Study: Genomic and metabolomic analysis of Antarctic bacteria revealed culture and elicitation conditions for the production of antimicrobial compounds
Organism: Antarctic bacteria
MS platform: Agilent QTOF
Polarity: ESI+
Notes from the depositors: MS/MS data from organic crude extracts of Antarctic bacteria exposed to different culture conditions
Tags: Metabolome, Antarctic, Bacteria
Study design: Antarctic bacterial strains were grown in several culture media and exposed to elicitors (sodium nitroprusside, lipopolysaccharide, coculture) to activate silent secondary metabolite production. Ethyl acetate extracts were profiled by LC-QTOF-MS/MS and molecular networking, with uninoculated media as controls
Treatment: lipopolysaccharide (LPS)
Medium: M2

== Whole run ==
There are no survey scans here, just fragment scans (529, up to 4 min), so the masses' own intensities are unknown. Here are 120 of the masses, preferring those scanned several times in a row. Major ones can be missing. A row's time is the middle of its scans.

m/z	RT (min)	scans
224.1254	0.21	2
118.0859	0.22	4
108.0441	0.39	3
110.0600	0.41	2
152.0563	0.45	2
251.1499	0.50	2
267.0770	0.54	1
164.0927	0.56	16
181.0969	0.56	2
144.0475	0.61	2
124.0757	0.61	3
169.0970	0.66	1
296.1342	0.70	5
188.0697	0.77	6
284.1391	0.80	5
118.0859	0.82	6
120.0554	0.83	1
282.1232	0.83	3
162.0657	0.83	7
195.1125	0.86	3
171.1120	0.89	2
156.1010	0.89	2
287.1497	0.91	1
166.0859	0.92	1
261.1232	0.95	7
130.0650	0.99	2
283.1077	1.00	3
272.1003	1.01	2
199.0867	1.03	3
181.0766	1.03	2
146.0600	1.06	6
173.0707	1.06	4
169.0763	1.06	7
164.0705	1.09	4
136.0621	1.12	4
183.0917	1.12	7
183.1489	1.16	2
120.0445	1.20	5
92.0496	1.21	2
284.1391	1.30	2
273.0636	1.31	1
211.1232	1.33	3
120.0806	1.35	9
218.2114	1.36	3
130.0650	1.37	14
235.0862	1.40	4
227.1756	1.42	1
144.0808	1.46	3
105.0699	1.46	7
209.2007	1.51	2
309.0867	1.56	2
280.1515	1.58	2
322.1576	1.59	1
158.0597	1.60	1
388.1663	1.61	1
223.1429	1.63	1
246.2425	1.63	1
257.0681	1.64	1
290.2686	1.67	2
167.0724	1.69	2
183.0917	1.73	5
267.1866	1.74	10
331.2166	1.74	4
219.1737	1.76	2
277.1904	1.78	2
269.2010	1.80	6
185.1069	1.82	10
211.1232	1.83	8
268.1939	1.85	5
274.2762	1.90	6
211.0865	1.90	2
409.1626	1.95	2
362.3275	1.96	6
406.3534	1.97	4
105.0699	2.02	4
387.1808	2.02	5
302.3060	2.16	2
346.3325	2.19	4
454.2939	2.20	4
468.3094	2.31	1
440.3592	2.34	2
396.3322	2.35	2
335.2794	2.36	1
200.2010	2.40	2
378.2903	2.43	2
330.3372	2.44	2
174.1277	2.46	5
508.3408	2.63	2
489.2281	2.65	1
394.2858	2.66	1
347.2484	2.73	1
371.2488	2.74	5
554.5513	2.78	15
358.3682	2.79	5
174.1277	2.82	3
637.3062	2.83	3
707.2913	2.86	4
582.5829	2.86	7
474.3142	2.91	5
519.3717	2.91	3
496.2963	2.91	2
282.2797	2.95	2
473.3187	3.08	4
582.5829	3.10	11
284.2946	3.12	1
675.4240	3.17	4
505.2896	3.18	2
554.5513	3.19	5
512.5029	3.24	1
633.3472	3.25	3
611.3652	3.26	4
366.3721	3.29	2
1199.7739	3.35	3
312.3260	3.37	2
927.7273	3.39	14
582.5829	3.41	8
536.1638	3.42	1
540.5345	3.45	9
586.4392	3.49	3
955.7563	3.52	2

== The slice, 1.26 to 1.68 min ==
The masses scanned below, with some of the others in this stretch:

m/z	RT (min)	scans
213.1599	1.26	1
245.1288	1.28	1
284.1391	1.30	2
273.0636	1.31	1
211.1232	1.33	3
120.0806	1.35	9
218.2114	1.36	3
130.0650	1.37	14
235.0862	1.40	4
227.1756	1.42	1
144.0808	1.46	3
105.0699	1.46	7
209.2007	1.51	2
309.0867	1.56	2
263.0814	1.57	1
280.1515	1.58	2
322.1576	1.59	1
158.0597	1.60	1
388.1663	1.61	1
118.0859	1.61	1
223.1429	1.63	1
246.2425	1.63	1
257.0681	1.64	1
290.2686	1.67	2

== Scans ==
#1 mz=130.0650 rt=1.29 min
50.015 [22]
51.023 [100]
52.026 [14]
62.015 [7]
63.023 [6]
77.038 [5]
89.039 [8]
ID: Level 3: C9H7N | [M+H]+ | Quinoline or isomer | c1ccc2ncccc2c1.
Peaks: 51.023 C4H3+ (loss of C5H5N) | 63.023 C5H3+ (loss of C4H5N) | 77.038 C6H5+ (loss of C3H3N)

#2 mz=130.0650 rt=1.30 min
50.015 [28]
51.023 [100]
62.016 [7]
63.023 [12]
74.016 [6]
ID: C9H7N, seen as [M+H]+. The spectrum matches Quinoline, c1ccc2ncccc2c1 (MSI level 2).
Peaks: 51.023 C4H3+ (loss of C5H5N) | 63.023 C5H3+ (loss of C4H5N)

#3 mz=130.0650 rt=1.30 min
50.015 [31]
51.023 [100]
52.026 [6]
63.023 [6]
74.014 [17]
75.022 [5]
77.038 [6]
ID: C9H7N, seen as [M+H]+. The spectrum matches Quinoline, c1ccc2ncccc2c1 (MSI level 2).
Peaks: 51.023 C4H3+ (loss of C5H5N) | 63.023 C5H3+ (loss of C4H5N) | 77.038 C6H5+ phenyl

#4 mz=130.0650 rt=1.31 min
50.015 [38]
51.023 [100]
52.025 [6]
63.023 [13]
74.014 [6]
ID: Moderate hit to Quinoline, c1ccc2ncccc2c1; C9H7N as [M+H]+. The formula is firmer than the structure.
Peaks: 51.023 C4H3+ (loss of C5H5N) | 63.023 C5H3+ (loss of C4H5N)

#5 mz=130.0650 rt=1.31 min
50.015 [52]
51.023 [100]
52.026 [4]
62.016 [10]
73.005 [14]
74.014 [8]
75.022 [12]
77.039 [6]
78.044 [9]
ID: Quinoline, C9H7N, [M+H]+, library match (level 2). SMILES c1ccc2ccccc2n1.
Peaks: 51.023 C4H3+ (loss of C5H5N) | 77.039 C6H5+ phenyl

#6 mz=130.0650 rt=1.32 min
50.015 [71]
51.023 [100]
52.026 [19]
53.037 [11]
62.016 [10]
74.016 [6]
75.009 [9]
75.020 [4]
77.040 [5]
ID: C9H7N, seen as [M+H]+. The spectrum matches Quinoline, c1cnc2ccccc2c1 (MSI level 2).
Peaks: 51.023 C4H3+ (loss of C5H5N) | 77.040 C6H5+ phenyl

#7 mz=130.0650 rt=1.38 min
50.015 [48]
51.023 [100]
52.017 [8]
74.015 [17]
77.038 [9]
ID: Level 2: Quinoline | C9H7N | [M+H]+ | c12ccccc1cccn2.
Peaks: 51.023 C4H3+ (loss of C5H5N) | 77.038 C6H5+ phenyl

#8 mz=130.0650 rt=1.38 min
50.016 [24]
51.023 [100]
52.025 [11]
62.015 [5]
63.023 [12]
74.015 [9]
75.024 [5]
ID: Level 3: C9H7N | [M+H]+ | Quinoline or isomer | c1ccc2ncccc2c1.
Peaks: 51.023 C4H3+ (loss of C5H5N) | 63.023 C5H3+ (loss of C4H5N)

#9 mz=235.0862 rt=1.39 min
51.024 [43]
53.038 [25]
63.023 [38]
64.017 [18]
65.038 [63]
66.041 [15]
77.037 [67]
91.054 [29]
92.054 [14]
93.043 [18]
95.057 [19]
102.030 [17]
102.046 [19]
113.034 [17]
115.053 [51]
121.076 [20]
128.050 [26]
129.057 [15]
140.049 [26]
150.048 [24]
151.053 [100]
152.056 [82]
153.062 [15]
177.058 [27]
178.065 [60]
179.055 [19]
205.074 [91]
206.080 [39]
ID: Likely formula C15H10N2O ([M+H]+, ion C15H11N2O+). Estimated probability 0.77.
Peaks: 51.024 C4H3+ | 53.038 C4H5+ | 63.023 C5H3+ | 64.017 C4H2N+ | 65.038 C5H5+ | 77.037 C6H5+ | 91.054 C7H7+ | 93.043 C5H5N2+ | 115.053 C9H7+ | 128.050 C9H6N+ | 140.049 C10H6N+ (loss of C5H5NO) | 151.053 C12H7+ (loss of C3H4N2O) | 178.065 C13H8N+ (loss of C2H3NO) | 205.074 C14H9N2+ (loss of CH2O)

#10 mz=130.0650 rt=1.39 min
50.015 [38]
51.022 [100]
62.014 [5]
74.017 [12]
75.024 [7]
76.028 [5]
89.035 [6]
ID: [M+H]+ of Quinoline (C9H7N); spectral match. c1ccc2ncccc2c1.
Peaks: 51.022 C4H3+ (loss of C5H5N)

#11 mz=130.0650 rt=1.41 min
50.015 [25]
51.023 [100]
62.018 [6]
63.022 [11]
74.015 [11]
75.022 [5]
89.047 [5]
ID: C9H7N, seen as [M+H]+. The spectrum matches Quinoline, c1ccc2ncccc2c1 (MSI level 2).
Peaks: 51.023 C4H3+ (loss of C5H5N) | 63.022 C5H3+ (loss of C4H5N)

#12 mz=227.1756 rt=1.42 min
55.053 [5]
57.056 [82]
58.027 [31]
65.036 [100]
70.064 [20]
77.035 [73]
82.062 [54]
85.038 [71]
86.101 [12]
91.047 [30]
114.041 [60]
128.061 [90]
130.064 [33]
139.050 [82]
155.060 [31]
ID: Tentative composition C12H23N2O2+. This scan alone may not settle the call. Estimated probability 0.70.
Structure candidates for C12H22N2O2 [M+H]+, most likely first: 1-N,2-N-bis(prop-2-enoxy)cyclohexane-1,2-diamine, C=CCONC1CCCCC1NOCC=C 10% | CC(=NOCC(O)CNC(C)(C)C)C1C=C1 (in silico) 8% | not listed 82%
Peaks: 55.053 C4H7+ | 58.027 C2H4NO+ | 70.064 C4H8N+ | 85.038 C3H5N2O+

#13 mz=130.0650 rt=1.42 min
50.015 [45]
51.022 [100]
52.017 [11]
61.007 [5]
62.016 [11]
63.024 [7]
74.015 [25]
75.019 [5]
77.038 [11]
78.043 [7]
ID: [M+H]+, C9H7N, n1cccc2ccccc12, Quinoline [level 2].
Peaks: 51.022 C4H3+ (loss of C5H5N) | 63.024 C5H3+ (loss of C4H5N) | 77.038 C6H5+ phenyl

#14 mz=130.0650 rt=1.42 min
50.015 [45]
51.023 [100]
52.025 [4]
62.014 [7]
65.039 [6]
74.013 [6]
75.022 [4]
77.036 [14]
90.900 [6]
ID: Putatively Quinoline (C9H7N, [M+H]+): c1ccc2ncccc2c1.
Peaks: 51.023 C4H3+ (loss of C5H5N)

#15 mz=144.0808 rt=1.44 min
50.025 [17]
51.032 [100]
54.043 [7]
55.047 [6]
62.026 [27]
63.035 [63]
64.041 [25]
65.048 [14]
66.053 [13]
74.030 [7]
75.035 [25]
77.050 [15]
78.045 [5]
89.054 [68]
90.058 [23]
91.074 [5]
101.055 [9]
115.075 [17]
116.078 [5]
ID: Composition C10H10N+; not identified further. This scan alone may not settle the call. Much of the strong signal is not assigned to this ion.

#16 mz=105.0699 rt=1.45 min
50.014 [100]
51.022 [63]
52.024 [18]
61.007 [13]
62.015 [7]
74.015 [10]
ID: Composition C8H9+; not identified further. Estimated probability 1.00.
Peaks: 51.022 C4H3+ (loss of C4H6)

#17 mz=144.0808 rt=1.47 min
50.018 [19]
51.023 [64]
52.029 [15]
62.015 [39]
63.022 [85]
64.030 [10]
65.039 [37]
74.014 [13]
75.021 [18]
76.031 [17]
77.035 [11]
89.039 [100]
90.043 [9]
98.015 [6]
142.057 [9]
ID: Composition C10H10N+; not identified further. Estimated probability 1.00. Class: Quinolines and derivatives.
Peaks: 51.023 C4H3+ (loss of C6H7N) | 63.022 C5H3+ (loss of C5H7N) | 65.039 C5H5+ (loss of C5H5N) | 89.039 C7H5+ (loss of C3H5N)

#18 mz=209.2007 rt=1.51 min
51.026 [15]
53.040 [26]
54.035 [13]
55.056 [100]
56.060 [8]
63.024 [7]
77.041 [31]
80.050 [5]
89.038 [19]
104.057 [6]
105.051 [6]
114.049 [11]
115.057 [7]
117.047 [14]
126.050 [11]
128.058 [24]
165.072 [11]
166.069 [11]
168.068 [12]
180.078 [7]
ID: Composition C13H25N2+; not identified further. This scan alone may not settle the call. Much of the strong signal is not assigned to this ion.

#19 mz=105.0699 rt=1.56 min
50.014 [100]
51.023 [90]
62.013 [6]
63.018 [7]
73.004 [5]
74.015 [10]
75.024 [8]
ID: Composition C8H9+; not identified further. Estimated probability 1.00.
Peaks: 51.023 C4H3+ (loss of C4H6)

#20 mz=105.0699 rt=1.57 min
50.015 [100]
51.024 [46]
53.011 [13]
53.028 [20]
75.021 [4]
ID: Composition C8H9+; not identified further. Estimated probability 0.97.
Peaks: 51.024 C4H3+ (loss of C4H6)

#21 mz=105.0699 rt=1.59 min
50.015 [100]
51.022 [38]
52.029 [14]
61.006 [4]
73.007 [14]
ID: Composition C8H9+; not identified further. Estimated probability 1.00.
Peaks: 51.022 C4H3+ (loss of C4H6)

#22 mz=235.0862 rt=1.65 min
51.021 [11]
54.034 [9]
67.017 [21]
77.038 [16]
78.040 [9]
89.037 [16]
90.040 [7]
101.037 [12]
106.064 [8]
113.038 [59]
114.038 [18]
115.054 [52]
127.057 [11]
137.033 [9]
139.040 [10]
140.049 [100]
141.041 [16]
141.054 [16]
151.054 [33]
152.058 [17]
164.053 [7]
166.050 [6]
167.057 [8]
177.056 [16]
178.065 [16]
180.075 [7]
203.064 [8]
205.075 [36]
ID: Likely formula C15H10N2O ([M+H]+, ion C15H11N2O+). Estimated probability 0.90.
Structure candidates for C15H10N2O [M+H]+, most likely first: Cc1cc(=O)c2nccc3c4ccccc4n1c23 16% | not listed 84%
Peaks: 51.021 C4H3+ | 54.034 C3H4N+ | 67.017 C4H3O+ | 77.038 C6H5+ | 89.037 C7H5+ | 101.037 C8H5+ | 113.038 C9H5+ | 115.054 C9H7+ | 140.049 C10H6N+ (loss of C5H5NO) | 151.054 C12H7+ (loss of C3H4N2O) | 178.065 C13H8N+ (loss of C2H3NO) | 205.075 C14H9N2+ (loss of CH2O)

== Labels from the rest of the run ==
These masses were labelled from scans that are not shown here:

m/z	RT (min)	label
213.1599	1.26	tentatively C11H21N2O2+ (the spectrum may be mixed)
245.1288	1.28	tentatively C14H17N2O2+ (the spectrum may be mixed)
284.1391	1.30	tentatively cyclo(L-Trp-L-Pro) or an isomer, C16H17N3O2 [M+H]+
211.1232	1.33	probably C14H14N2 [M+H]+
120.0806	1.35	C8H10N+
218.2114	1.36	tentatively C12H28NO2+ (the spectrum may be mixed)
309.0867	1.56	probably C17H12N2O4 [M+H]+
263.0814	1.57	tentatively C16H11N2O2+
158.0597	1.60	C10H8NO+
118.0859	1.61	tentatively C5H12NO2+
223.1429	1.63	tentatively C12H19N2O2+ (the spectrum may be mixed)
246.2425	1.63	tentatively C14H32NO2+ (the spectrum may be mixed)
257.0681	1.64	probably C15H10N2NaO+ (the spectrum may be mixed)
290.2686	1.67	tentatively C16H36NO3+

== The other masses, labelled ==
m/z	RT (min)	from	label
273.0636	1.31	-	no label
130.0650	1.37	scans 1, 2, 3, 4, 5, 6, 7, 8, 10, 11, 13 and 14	putatively Quinoline, C9H7N [M+H]+
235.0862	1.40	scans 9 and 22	probably C15H10N2O [M+H]+
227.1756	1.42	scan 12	tentatively C12H23N2O2+
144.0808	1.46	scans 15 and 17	probably C10H10N+ (the spectrum may be mixed)
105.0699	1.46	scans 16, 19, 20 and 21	C8H9+
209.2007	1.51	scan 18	probably C13H25N2+ (the spectrum may be mixed)
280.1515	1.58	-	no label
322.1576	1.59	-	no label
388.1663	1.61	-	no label